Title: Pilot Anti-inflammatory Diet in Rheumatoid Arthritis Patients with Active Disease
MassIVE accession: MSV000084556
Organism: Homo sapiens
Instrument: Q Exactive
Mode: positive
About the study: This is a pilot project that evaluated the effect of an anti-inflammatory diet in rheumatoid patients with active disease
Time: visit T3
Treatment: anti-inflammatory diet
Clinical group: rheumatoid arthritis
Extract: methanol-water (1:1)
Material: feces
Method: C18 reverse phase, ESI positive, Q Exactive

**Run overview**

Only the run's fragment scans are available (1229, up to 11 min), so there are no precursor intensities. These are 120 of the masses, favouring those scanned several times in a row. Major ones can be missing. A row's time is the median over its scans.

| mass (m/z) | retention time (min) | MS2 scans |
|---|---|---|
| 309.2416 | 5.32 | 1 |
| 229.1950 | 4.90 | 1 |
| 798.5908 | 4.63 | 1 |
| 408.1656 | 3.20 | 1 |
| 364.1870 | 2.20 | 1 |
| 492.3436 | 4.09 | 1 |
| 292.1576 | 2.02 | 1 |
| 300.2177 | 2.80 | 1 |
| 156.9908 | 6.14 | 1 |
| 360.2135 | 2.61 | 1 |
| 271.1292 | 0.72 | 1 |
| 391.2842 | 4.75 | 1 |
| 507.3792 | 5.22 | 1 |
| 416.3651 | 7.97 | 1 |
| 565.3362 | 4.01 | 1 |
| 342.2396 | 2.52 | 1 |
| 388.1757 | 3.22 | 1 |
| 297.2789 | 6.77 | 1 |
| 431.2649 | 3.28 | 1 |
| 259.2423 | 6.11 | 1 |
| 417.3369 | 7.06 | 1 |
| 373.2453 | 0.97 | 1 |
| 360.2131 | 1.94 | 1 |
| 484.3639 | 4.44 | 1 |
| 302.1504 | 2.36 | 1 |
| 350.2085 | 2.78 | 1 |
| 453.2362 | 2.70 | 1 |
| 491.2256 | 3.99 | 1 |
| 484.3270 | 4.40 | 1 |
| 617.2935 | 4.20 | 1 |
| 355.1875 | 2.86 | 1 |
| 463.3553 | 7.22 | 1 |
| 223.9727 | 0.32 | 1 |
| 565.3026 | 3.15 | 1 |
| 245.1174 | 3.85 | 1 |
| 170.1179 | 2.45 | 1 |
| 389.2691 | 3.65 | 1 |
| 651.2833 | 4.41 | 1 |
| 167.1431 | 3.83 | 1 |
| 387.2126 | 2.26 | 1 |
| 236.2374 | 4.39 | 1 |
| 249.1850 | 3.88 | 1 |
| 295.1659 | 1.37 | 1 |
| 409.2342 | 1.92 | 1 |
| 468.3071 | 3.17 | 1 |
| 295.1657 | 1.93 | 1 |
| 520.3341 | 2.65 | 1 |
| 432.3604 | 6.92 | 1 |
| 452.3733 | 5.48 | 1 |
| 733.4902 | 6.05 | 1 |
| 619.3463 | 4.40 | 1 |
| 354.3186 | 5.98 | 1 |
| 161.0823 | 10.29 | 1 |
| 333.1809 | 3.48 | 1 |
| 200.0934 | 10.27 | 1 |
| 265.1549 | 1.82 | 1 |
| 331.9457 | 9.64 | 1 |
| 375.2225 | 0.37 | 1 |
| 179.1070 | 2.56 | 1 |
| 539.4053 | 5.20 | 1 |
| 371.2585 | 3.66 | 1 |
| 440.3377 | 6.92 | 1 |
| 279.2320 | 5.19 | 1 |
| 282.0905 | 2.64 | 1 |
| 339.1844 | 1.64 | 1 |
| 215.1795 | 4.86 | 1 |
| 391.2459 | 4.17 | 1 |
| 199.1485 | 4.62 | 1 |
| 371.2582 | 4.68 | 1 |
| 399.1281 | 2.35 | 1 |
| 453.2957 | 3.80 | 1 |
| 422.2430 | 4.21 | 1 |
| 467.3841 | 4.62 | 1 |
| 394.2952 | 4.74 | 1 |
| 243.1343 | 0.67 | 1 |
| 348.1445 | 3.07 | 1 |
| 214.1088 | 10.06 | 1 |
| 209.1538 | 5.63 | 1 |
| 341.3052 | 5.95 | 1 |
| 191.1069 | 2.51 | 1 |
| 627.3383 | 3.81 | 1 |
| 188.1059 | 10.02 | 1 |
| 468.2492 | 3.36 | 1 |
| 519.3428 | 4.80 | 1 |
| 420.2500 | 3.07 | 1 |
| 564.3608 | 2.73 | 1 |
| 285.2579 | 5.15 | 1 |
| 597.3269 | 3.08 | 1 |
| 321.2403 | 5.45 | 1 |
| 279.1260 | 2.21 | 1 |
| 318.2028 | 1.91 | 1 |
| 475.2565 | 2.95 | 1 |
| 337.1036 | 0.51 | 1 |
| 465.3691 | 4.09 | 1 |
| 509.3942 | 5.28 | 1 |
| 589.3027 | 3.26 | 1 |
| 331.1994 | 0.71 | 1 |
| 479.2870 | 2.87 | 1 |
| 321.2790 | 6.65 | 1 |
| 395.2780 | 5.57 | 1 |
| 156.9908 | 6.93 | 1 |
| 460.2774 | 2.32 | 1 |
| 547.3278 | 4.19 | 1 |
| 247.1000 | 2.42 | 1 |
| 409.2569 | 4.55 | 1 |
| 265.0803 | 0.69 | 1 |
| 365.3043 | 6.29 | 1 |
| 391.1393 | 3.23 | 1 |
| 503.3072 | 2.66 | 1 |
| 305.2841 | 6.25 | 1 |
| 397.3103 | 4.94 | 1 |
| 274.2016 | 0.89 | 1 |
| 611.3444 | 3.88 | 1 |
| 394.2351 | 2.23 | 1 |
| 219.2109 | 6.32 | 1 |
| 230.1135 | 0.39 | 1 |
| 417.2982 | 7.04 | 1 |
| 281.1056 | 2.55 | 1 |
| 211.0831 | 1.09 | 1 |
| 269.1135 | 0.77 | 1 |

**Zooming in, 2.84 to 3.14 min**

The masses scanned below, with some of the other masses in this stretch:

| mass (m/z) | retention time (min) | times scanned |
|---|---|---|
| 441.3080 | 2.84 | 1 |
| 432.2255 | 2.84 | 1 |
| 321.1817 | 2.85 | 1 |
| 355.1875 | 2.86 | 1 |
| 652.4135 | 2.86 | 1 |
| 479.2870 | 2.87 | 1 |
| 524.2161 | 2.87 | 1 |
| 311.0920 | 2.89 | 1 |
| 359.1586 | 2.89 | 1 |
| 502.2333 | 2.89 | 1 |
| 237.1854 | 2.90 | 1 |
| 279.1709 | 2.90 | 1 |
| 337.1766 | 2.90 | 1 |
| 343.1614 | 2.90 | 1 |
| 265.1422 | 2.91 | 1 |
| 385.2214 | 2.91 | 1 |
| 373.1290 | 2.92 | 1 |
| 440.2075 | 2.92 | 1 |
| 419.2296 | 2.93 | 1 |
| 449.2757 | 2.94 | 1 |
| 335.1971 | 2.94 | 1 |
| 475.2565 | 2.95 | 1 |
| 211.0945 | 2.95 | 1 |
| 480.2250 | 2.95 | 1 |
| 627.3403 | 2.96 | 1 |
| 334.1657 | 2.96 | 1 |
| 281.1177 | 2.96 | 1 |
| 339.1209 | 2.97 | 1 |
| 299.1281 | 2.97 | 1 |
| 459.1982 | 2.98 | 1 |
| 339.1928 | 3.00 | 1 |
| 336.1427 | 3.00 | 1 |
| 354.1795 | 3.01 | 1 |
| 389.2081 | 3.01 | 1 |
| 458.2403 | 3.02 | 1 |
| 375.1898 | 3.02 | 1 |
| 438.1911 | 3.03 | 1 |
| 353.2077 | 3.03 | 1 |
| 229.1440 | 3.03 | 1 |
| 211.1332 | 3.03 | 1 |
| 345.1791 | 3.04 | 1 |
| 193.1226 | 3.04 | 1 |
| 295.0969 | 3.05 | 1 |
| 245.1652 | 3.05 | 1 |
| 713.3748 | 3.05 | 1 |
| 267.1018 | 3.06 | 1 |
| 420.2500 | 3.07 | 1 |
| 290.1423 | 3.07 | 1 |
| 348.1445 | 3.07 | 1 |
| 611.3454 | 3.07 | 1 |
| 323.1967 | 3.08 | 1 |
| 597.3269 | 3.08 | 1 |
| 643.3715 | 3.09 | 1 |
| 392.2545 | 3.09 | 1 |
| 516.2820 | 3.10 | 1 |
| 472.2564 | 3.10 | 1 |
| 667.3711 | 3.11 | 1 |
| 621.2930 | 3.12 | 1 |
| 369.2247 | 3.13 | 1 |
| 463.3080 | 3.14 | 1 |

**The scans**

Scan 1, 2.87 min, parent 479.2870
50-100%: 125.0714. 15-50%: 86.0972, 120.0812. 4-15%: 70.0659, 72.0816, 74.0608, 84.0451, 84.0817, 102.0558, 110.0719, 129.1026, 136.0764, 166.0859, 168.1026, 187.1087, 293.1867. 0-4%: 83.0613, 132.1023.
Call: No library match. Formula candidates: C24H39N4O6+ 0.14. Fragments with one fitting formula: 136.0764 C8H10NO+, 125.0714 C6H9N2O+, 120.0812 C8H10N+, 110.0719 C5H8N3+, 86.0972 C5H12N+, 84.0451 C4H6NO+, 74.0608 C3H8NO+, 72.0816 C4H10N+, 70.0659 C4H8N+. Often a marker: 120.0812 (phenylalanine immonium), 86.0972 (leucine or isoleucine immonium); isomers are possible.

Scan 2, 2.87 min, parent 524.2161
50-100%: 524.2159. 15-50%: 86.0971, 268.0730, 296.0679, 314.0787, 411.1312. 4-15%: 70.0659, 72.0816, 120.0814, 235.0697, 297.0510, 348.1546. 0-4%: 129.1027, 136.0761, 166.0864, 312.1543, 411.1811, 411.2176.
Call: Ion C21H35N5NaO7S+, likely [M+Na]+ of C21H35N5O7S; structure open. Likely class: Polypeptides. Another ion of the same compound would help confirm this.
Peak assignments:
- m/z 70.0659 C4H8N+
- m/z 72.0816 C4H10N+
- m/z 86.0971 C5H12N+
- m/z 120.0814 C8H10N+
- m/z 129.1027 C6H13N2O+
- m/z 136.0761 C8H10NO+
- m/z 166.0864 C9H12NO2+
- m/z 235.0697 C9H12N2NaO4+
- m/z 297.0510 C7H13N4O7S+
- m/z 411.1312 C15H24N4NaO6S+ loss of C6H11NO
- m/z 524.2159 C21H35N5NaO7S+ precursor

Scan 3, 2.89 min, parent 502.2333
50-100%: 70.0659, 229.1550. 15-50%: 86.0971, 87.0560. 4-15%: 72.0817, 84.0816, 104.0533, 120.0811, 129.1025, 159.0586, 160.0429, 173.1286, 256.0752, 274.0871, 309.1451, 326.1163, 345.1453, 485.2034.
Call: Elutes with scan 2, and together they fit one molecule, C21H35N5O7S, as [M+Na]+ there and [M+H]+ here. So this ion is probably C21H36N5O7S+.
Peak assignments:
- m/z 70.0659 C4H8N+
- m/z 72.0817 C4H10N+
- m/z 84.0816 C5H10N+
- m/z 86.0971 C5H12N+
- m/z 87.0560 C3H7N2O+
- m/z 104.0533 C4H10NS+
- m/z 120.0811 C8H10N+
- m/z 129.1025 C6H13N2O+
- m/z 159.0586 C6H11N2OS+
- m/z 160.0429 C6H10NO2S+
- m/z 173.1286 C8H17N2O2+
- m/z 229.1550 C11H21N2O3+
- m/z 309.1451 C15H21N2O5+ loss of C6H15N3O2S

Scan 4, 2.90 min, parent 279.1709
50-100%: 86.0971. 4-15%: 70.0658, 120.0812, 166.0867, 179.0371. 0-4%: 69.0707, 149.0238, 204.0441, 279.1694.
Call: [M+H]+ of C15H22N2O3; a weak lead is H-Leu-Phe-OH, CC(C)CC(N)C(=O)NC(Cc1ccccc1)C(=O)O or something close to it. Likely class: Carboxylic acids and derivatives.
Peak assignments:
- m/z 70.0658 C4H8N+
- m/z 86.0971 C5H12N+ loss of C10H11NO3
- m/z 120.0812 C8H10N+ loss of C7H13NO3
- m/z 166.0867 C9H12NO2+ loss of C6H11NO
- m/z 279.1694 C15H23N2O3+ precursor

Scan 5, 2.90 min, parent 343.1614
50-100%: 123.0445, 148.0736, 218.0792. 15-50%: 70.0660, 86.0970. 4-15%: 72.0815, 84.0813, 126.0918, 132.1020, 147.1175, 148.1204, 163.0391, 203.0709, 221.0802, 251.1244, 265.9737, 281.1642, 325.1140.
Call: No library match. Formula candidates: C14H23N4O6+ 0.26. Fragments with one fitting formula: 132.1020 C6H14NO2+, 123.0445 C7H7O2+, 86.0970 C5H12N+, 84.0813 C5H10N+, 72.0815 C4H10N+, 70.0660 C4H8N+. Often a marker: 86.0970 (leucine or isoleucine immonium), 70.0660 (proline immonium); isomers are possible.

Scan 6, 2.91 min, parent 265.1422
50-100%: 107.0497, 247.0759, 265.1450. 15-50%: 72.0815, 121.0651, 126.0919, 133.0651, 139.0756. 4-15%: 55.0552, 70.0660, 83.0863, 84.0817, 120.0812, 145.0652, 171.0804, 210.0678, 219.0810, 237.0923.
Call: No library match. Formula: undetermined. Fragments with one fitting formula: 126.0919 C7H12NO+, 121.0651 C8H9O+, 120.0812 C8H10N+, 107.0497 C7H7O+, 84.0817 C5H10N+, 83.0863 C6H11+, 72.0815 C4H10N+, 70.0660 C4H8N+.

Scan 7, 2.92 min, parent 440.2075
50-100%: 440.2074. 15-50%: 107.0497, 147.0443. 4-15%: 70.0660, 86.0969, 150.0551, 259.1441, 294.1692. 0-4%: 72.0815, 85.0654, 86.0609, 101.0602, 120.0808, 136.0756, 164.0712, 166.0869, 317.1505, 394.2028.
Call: Best ion formula, uncertain: C25H30NO6+.
Peak assignments:
- m/z 70.0660 C4H8N+
- m/z 72.0815 C4H10N+
- m/z 85.0654 C5H9O+
- m/z 86.0609 C4H8NO+
- m/z 86.0969 C5H12N+
- m/z 101.0602 C5H9O2+
- m/z 107.0497 C7H7O+
- m/z 120.0808 C8H10N+
- m/z 136.0756 C8H10NO+
- m/z 147.0443 C9H7O2+
- m/z 150.0551 C8H8NO2+
- m/z 164.0712 C9H10NO2+
- m/z 166.0869 C9H12NO2+
- m/z 394.2028 C24H28NO4+ loss of CH2O2
- m/z 440.2074 C25H30NO6+ precursor

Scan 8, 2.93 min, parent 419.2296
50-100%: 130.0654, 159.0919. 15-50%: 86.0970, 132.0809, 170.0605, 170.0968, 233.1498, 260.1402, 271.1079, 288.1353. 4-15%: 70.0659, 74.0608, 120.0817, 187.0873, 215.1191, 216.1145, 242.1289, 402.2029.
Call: [M+H]+ of C21H30N4O5; a weak lead is CC(C)CC(NC(=O)C(NC(=O)C(N)Cc1c[nH]c2ccccc12)C(C)O)C(=O)O or something close to it.
Candidates for C21H30N4O5 [M+H]+, with the chance of each:
- CC(C)CC(NC(=O)C(NC(=O)C(N)Cc1c[nH]c2ccccc12)C(C)O)C(=O)O (36%)
- CCC(C)C(NC(=O)C(NC(=O)C(N)Cc1c[nH]c2ccccc12)C(C)O)C(=O)O (7%)
- other (57%)
Peak assignments:
- m/z 70.0659 C4H8N+
- m/z 74.0608 C3H8NO+
- m/z 86.0970 C5H12N+
- m/z 120.0817 C8H10N+
- m/z 130.0654 C9H8N+
- m/z 132.0809 C9H10N+
- m/z 159.0919 C10H11N2+
- m/z 170.0605 C11H8NO+
- m/z 170.0968 C12H12N+
- m/z 187.0873 C11H11N2O+
- m/z 215.1191 C13H15N2O+
- m/z 216.1145 C12H14N3O+
- m/z 233.1498 C10H21N2O4+ loss of C11H10N2O
- m/z 242.1289 C14H16N3O+ loss of C7H15NO4
- m/z 260.1402 C14H18N3O2+ loss of C7H13NO3
- m/z 271.1079 C15H15N2O3+ loss of C6H16N2O2
- m/z 288.1353 C15H18N3O3+ loss of C6H13NO2
- m/z 402.2029 C21H28N3O5+ loss of NH3

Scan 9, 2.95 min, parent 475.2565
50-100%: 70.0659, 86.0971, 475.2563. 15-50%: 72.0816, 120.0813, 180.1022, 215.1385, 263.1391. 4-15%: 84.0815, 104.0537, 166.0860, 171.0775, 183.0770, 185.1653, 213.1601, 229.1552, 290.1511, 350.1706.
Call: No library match. Formula: undetermined. Fragments with one fitting formula: 171.0775 C7H11N2O3+, 120.0813 C8H10N+, 86.0971 C5H12N+, 84.0815 C5H10N+, 72.0816 C4H10N+, 70.0659 C4H8N+. Often a marker: 120.0813 (phenylalanine immonium), 86.0971 (leucine or isoleucine immonium), 70.0659 (proline immonium); isomers are possible.

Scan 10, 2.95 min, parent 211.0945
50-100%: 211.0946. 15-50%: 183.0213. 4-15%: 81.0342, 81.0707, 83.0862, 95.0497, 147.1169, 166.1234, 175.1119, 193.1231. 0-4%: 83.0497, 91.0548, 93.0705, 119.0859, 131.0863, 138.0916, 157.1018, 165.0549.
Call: Best ion formula, uncertain: C9H16NaO4+.

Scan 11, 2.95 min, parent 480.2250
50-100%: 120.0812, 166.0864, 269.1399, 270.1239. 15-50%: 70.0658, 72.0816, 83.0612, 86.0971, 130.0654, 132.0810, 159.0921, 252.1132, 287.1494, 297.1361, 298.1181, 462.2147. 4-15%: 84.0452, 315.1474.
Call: Ion C25H30N5O5+, likely [M+H]+ of C25H29N5O5; structure open.
Candidates for C25H29N5O5 [M+H]+, with the chance of each:
- NC(=O)CCC(N)C(=O)NC(Cc1c[nH]c2ccccc12)C(=O)NC(Cc1ccccc1)C(=O)O (15%)
- NC(=O)CCC(NC(=O)C(N)Cc1c[nH]c2ccccc12)C(=O)NC(Cc1ccccc1)C(=O)O (11%)
- other (74%)
Peak assignments:
- m/z 70.0658 C4H8N+
- m/z 72.0816 C4H10N+
- m/z 83.0612 C4H7N2+
- m/z 84.0452 C4H6NO+
- m/z 86.0971 C5H12N+
- m/z 120.0812 C8H10N+
- m/z 130.0654 C9H8N+
- m/z 132.0810 C9H10N+
- m/z 159.0921 C10H11N2+
- m/z 166.0864 C9H12NO2+
- m/z 252.1132 C15H14N3O+
- m/z 270.1239 C15H16N3O2+
- m/z 287.1494 C12H21N3O5+•
- m/z 297.1361 C16H17N4O2+ loss of C9H13NO3
- m/z 462.2147 C25H28N5O4+ loss of H2O

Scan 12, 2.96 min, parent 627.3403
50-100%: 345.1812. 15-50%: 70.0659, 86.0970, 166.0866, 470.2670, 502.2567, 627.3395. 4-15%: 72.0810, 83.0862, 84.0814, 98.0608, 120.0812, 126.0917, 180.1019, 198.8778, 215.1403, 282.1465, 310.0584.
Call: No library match. Formula: undetermined. Fragments with one fitting formula: 126.0917 C7H12NO+, 120.0812 C8H10N+, 98.0608 C5H8NO+, 86.0970 C5H12N+, 84.0814 C5H10N+, 83.0862 C6H11+, 72.0810 C4H10N+, 70.0659 C4H8N+. Often a marker: 86.0970 (leucine or isoleucine immonium), 70.0659 (proline immonium); isomers are possible.

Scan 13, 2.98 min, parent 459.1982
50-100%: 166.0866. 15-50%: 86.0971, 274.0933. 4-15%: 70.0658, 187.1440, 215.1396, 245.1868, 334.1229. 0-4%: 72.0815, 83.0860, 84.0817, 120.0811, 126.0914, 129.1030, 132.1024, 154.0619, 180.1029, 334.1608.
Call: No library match. Formula candidates: C20H31N2O10+ 0.39. Fragments with one fitting formula: 86.0971 C5H12N+, 70.0658 C4H8N+. Often a marker: 86.0971 (leucine or isoleucine immonium); isomers are possible.

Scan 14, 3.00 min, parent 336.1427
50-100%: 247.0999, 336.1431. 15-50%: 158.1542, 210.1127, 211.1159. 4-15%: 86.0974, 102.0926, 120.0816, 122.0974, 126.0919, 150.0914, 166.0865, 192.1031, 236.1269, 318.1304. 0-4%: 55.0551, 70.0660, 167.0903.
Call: Ion formula C15H23NNaO6+; adduct and structure open. Another ion of the same compound would help confirm this.

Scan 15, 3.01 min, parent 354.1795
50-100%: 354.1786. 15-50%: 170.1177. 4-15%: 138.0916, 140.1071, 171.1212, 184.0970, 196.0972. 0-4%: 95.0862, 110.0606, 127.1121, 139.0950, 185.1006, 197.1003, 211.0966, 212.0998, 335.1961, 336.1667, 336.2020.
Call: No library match. Formula: undetermined. Fragments with one fitting formula: 140.1071 C8H14NO+, 138.0916 C8H12NO+, 127.1121 C8H15O+, 110.0606 C6H8NO+, 95.0862 C7H11+.

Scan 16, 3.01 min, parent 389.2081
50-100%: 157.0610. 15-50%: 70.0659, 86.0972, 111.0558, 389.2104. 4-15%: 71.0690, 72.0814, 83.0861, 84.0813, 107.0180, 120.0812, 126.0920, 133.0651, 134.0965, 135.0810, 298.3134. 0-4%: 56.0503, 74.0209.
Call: Best ion formula, uncertain: C21H29N2O5+.
Peak assignments:
- m/z 70.0659 C4H8N+
- m/z 72.0814 C4H10N+
- m/z 83.0861 C6H11+
- m/z 84.0813 C5H10N+
- m/z 86.0972 C5H12N+
- m/z 111.0558 C5H7N2O+
- m/z 120.0812 C8H10N+
- m/z 126.0920 C7H12NO+
- m/z 133.0651 C9H9O+
- m/z 134.0965 C9H12N+
- m/z 135.0810 C9H11O+
- m/z 157.0610 C6H9N2O3+
- m/z 389.2104 C21H29N2O5+ precursor

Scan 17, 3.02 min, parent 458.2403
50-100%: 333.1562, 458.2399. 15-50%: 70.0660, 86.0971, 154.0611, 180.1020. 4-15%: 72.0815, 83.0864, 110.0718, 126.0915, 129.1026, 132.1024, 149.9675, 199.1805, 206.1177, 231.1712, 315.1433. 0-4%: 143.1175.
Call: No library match. Formula candidates: C23H32N5O5+ 0.30. Fragments with one fitting formula: 154.0611 C6H8N3O2+, 132.1024 C6H14NO2+, 129.1026 C6H13N2O+, 126.0915 C7H12NO+, 110.0718 C5H8N3+, 86.0971 C5H12N+, 72.0815 C4H10N+, 70.0660 C4H8N+. Often a marker: 86.0971 (leucine or isoleucine immonium), 70.0660 (proline immonium); isomers are possible.

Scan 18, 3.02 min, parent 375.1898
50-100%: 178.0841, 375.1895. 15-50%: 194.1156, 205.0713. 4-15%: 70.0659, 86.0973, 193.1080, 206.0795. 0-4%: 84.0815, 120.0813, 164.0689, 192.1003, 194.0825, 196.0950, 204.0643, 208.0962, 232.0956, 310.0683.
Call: Best ion formula, uncertain: C18H28N2NaO5+.
Peak assignments:
- m/z 70.0659 C4H8N+
- m/z 86.0973 C5H12N+
- m/z 164.0689 C7H11NNaO2+
- m/z 178.0841 C8H13NNaO2+ loss of C10H15NO3
- m/z 192.1003 C9H15NNaO2+ loss of C9H13NO3
- m/z 193.1080 C8H17O5+ loss of C10H11N2Na
- m/z 194.1156 C9H17NNaO2+ loss of C9H11NO3
- m/z 205.0713 C9H12NNaO3+•
- m/z 206.0795 C9H13NNaO3+ loss of C9H15NO2
- m/z 375.1895 C18H28N2NaO5+ precursor

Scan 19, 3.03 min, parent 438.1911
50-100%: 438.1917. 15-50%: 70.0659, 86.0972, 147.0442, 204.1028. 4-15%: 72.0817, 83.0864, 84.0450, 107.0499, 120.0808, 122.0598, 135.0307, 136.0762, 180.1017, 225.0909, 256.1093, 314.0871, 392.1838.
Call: Best ion formula, uncertain: C25H28NO6+.
Peak assignments:
- m/z 70.0659 C4H8N+
- m/z 72.0817 C4H10N+
- m/z 83.0864 C6H11+
- m/z 84.0450 C4H6NO+
- m/z 86.0972 C5H12N+
- m/z 107.0499 C7H7O+
- m/z 120.0808 C8H10N+
- m/z 122.0598 C7H8NO+
- m/z 136.0762 C8H10NO+
- m/z 147.0442 C9H7O2+
- m/z 180.1017 C10H14NO2+
- m/z 204.1028 C12H14NO2+
- m/z 225.0909 C15H13O2+
- m/z 256.1093 C16H16O3+•
- m/z 438.1917 C25H28NO6+ precursor

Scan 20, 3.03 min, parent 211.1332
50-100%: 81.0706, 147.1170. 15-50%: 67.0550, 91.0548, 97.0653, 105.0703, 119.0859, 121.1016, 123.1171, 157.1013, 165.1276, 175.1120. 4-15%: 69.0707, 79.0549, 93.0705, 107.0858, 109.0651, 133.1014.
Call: A weak lead: FA 12:2;O2, C12H20O4, [M+H-H2O]+.
Peak assignments:
- m/z 67.0550 C5H7+ loss of C7H12O3
- m/z 69.0707 C5H9+ loss of C7H10O3
- m/z 79.0549 C6H7+ loss of C6H12O3
- m/z 81.0706 C6H9+ loss of C6H10O3
- m/z 91.0548 C7H7+ loss of C5H12O3
- m/z 93.0705 C7H9+ loss of C5H10O3
- m/z 97.0653 C6H9O+ loss of C6H10O2
- m/z 105.0703 C8H9+ loss of C4H10O3
- m/z 107.0858 C8H11+ loss of C4H8O3
- m/z 109.0651 C7H9O+ loss of C5H10O2
- m/z 119.0859 C9H11+ loss of C3H8O3
- m/z 121.1016 C9H13+ loss of C3H6O3
- m/z 123.1171 C9H15+ loss of C3H4O3
- m/z 133.1014 C10H13+ loss of C2H6O3
- m/z 147.1170 C11H15+ loss of CH2O2 + H2O
- m/z 157.1013 C12H13+ loss of 3 H2O
- m/z 165.1276 C11H17O+ loss of CH2O2
- m/z 175.1120 C12H15O+ loss of 2 H2O

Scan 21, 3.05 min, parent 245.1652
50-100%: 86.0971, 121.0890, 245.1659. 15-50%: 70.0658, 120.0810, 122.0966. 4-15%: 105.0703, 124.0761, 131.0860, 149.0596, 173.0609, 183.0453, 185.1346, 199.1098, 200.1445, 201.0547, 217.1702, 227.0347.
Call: Best ion formula, uncertain: C15H21N2O+.
Peak assignments:
- m/z 70.0658 C4H8N+ loss of C11H13NO
- m/z 86.0971 C5H12N+ loss of C10H9NO
- m/z 105.0703 C8H9+ loss of C7H12N2O
- m/z 120.0810 C8H10N+ loss of C7H11NO
- m/z 121.0890 C8H11N+•
- m/z 122.0966 C8H12N+ loss of C7H9NO
- m/z 124.0761 C7H10NO+ loss of C8H11N
- m/z 131.0860 C10H11+ loss of C5H10N2O
- m/z 200.1445 C14H18N+ loss of CH3NO
- m/z 217.1702 C14H21N2+ loss of CO
- m/z 245.1659 C15H21N2O+ precursor

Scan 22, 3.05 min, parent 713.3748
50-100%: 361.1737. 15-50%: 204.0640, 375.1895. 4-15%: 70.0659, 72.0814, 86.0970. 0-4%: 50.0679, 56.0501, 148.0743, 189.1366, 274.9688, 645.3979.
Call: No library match. Formula: undetermined. Fragments with one fitting formula: 86.0970 C5H12N+, 72.0814 C4H10N+, 70.0659 C4H8N+.

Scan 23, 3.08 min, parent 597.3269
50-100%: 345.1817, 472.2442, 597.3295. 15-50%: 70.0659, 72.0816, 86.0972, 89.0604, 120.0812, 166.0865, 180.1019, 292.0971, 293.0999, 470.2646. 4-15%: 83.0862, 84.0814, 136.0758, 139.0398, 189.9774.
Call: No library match. Formula: undetermined. Fragments with one fitting formula: 139.0398 C7H7O3+, 136.0758 C8H10NO+, 120.0812 C8H10N+, 89.0604 C4H9O2+, 86.0972 C5H12N+, 84.0814 C5H10N+, 83.0862 C6H11+, 72.0816 C4H10N+, 70.0659 C4H8N+. Often a marker: 120.0812 (phenylalanine immonium), 89.0604 (polyethylene glycol unit), 86.0972 (leucine or isoleucine immonium); isomers are possible.

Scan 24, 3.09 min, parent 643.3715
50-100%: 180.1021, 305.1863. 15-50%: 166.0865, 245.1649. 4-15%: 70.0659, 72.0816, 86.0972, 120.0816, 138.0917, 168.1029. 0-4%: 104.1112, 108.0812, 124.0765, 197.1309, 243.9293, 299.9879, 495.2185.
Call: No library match. Formula: undetermined. Fragments with one fitting formula: 168.1029 C9H14NO2+, 138.0917 C8H12NO+, 120.0816 C8H10N+, 86.0972 C5H12N+, 72.0816 C4H10N+, 70.0659 C4H8N+.

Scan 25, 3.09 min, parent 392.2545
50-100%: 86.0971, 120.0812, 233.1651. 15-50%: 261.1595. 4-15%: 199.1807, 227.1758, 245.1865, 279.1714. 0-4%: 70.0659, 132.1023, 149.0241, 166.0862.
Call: Ion C21H34N3O4+, likely [M+H]+ of C21H33N3O4; structure open. Likely class: Polypeptides.
Candidates for C21H33N3O4 [M+H]+, with the chance of each:
- Ile-Phe-Ile, CCC(C)C(N)C(=O)NC(Cc1ccccc1)C(=O)NC(C(=O)O)C(C)CC (9%)
- Leu-Phe-Ile, CCC(C)C(NC(=O)C(Cc1ccccc1)NC(=O)C(N)CC(C)C)C(=O)O (7%)
- Leu-Phe-Leu, CC(C)CC(N)C(=O)NC(Cc1ccccc1)C(=O)NC(CC(C)C)C(=O)O (5%)
- Ile-Phe-Leu, CCC(C)C(N)C(=O)NC(Cc1ccccc1)C(=O)NC(CC(C)C)C(=O)O (3%)
- other (76%)
Peak assignments:
- m/z 86.0971 C5H12N+
- m/z 120.0812 C8H10N+
- m/z 199.1807 C11H23N2O+ loss of C10H11NO3
- m/z 227.1758 C12H23N2O2+ loss of C9H11NO2
- m/z 233.1651 C14H21N2O+ loss of C7H13NO3
- m/z 245.1865 C12H25N2O3+ loss of C9H9NO
- m/z 279.1714 C15H23N2O3+ loss of C6H11NO

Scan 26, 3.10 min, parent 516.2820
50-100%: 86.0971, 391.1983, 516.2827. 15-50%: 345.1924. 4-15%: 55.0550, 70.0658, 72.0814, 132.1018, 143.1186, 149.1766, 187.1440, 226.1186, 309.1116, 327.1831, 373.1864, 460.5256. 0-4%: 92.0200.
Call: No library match. Formula candidates: C26H38N5O6+ 0.12. Fragments with one fitting formula: 143.1186 C7H15N2O+, 86.0971 C5H12N+, 72.0814 C4H10N+, 70.0658 C4H8N+, 55.0550 C4H7+. Often a marker: 86.0971 (leucine or isoleucine immonium); isomers are possible.

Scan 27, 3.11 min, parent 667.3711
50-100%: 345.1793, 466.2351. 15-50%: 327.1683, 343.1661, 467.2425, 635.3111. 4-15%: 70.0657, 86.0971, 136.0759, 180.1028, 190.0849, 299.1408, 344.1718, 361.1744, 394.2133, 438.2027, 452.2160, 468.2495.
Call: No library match. Formula: undetermined. Fragments with one fitting formula: 136.0759 C8H10NO+, 86.0971 C5H12N+, 70.0657 C4H8N+.

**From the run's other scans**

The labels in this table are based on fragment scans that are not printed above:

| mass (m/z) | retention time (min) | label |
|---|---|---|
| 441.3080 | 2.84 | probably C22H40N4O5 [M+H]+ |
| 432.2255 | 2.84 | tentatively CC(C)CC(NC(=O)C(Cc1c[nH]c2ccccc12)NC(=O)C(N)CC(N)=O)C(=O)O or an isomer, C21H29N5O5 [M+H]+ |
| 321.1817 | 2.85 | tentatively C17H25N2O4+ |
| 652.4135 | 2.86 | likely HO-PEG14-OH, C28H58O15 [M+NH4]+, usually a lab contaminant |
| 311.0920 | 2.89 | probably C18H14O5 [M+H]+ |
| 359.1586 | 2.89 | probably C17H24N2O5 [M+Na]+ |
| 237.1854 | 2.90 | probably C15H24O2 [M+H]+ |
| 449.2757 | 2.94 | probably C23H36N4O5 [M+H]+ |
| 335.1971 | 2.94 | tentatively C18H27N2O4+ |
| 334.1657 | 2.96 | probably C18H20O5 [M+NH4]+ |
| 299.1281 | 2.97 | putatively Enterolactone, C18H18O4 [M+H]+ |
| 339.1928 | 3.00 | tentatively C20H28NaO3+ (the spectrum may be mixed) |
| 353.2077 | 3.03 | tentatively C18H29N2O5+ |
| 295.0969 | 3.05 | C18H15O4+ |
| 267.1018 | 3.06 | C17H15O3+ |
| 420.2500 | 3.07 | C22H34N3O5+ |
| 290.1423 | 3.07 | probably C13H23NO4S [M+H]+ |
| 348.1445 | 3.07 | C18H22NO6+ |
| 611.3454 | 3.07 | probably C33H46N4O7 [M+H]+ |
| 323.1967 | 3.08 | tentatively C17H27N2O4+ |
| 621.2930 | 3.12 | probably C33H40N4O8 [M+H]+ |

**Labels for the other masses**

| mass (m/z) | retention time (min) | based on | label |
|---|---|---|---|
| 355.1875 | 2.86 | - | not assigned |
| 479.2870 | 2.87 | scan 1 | not assigned |
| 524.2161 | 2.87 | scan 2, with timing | probably [M+Na]+ of the molecule that gives 502.2333 (C21H35N5O7S) |
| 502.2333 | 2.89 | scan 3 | probably C21H35N5O7S [M+H]+ |
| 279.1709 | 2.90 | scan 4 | tentatively H-Leu-Phe-OH or an isomer, C15H22N2O3 [M+H]+ |
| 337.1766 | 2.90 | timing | probably [M+H]+ of the molecule that gives 359.1586 (C17H24N2O5) |
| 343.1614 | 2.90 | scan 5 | not assigned |
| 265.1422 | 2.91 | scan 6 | not assigned |
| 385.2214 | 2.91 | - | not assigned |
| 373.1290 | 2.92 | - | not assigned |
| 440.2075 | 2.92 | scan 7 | tentatively C25H30NO6+ |
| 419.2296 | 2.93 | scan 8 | tentatively CC(C)CC(NC(=O)C(NC(=O)C(N)Cc1c[nH]c2ccccc12)C(C)O)C(=O)O or an isomer, C21H30N4O5 [M+H]+ |
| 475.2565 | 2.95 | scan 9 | not assigned |
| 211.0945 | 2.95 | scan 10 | tentatively C9H16NaO4+ |
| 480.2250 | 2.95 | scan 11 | probably C25H29N5O5 [M+H]+ |
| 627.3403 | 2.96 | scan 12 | not assigned |
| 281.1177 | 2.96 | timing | probably [M+H-H2O]+ of the molecule that gives 299.1281 (putatively Enterolactone) |
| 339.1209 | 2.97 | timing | probably [M+Na]+ of the molecule that gives 334.1657 (C18H20O5) |
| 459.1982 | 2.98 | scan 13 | not assigned |
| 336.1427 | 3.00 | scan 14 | probably C15H23NNaO6+ |
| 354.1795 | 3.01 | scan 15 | not assigned |
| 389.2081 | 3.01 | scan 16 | tentatively C21H29N2O5+ |
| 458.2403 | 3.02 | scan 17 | not assigned |
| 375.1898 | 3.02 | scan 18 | tentatively C18H28N2NaO5+ |
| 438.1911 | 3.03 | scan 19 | tentatively C25H28NO6+ |
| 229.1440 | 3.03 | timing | probably [M+H]+ of the molecule that gives 211.1332 (tentatively FA 12:2;O2) |
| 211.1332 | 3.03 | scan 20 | tentatively FA 12:2;O2, C12H20O4 [M+H-H2O]+ |
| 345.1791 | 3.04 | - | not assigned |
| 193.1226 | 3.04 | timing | probably [M+H-2H2O]+ of the molecule that gives 211.1332 (tentatively FA 12:2;O2) |
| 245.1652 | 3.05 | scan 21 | tentatively C15H21N2O+ |
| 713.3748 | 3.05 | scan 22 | not assigned |
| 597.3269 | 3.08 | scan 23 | not assigned |
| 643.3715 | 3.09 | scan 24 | not assigned |
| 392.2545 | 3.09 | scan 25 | probably C21H33N3O4 [M+H]+ |
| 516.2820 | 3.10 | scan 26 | not assigned |
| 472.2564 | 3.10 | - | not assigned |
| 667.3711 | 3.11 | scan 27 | not assigned |
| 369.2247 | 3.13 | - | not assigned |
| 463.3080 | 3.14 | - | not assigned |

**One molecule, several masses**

- At 2.89 min, 2 masses probably come from one molecule, C17H24N2O5: 359.1586 [M+Na]+ and 337.1766 [M+H]+.
- At 2.89 min, 2 masses probably come from one molecule, C21H35N5O7S: 502.2333 [M+H]+ and 524.2161 [M+Na]+.
- At 2.96 min, 2 masses probably come from one molecule, C18H20O5: 334.1657 [M+NH4]+ and 339.1209 [M+Na]+.
- At 2.97 min, 2 masses probably come from one molecule, putatively Enterolactone (C18H18O4): 299.1281 [M+H]+ and 281.1177 [M+H-H2O]+.
- At 3.03 min, 3 masses probably come from one molecule, tentatively FA 12:2;O2 (C12H20O4): 211.1332 [M+H-H2O]+, 229.1440 [M+H]+ and 193.1226 [M+H-2H2O]+.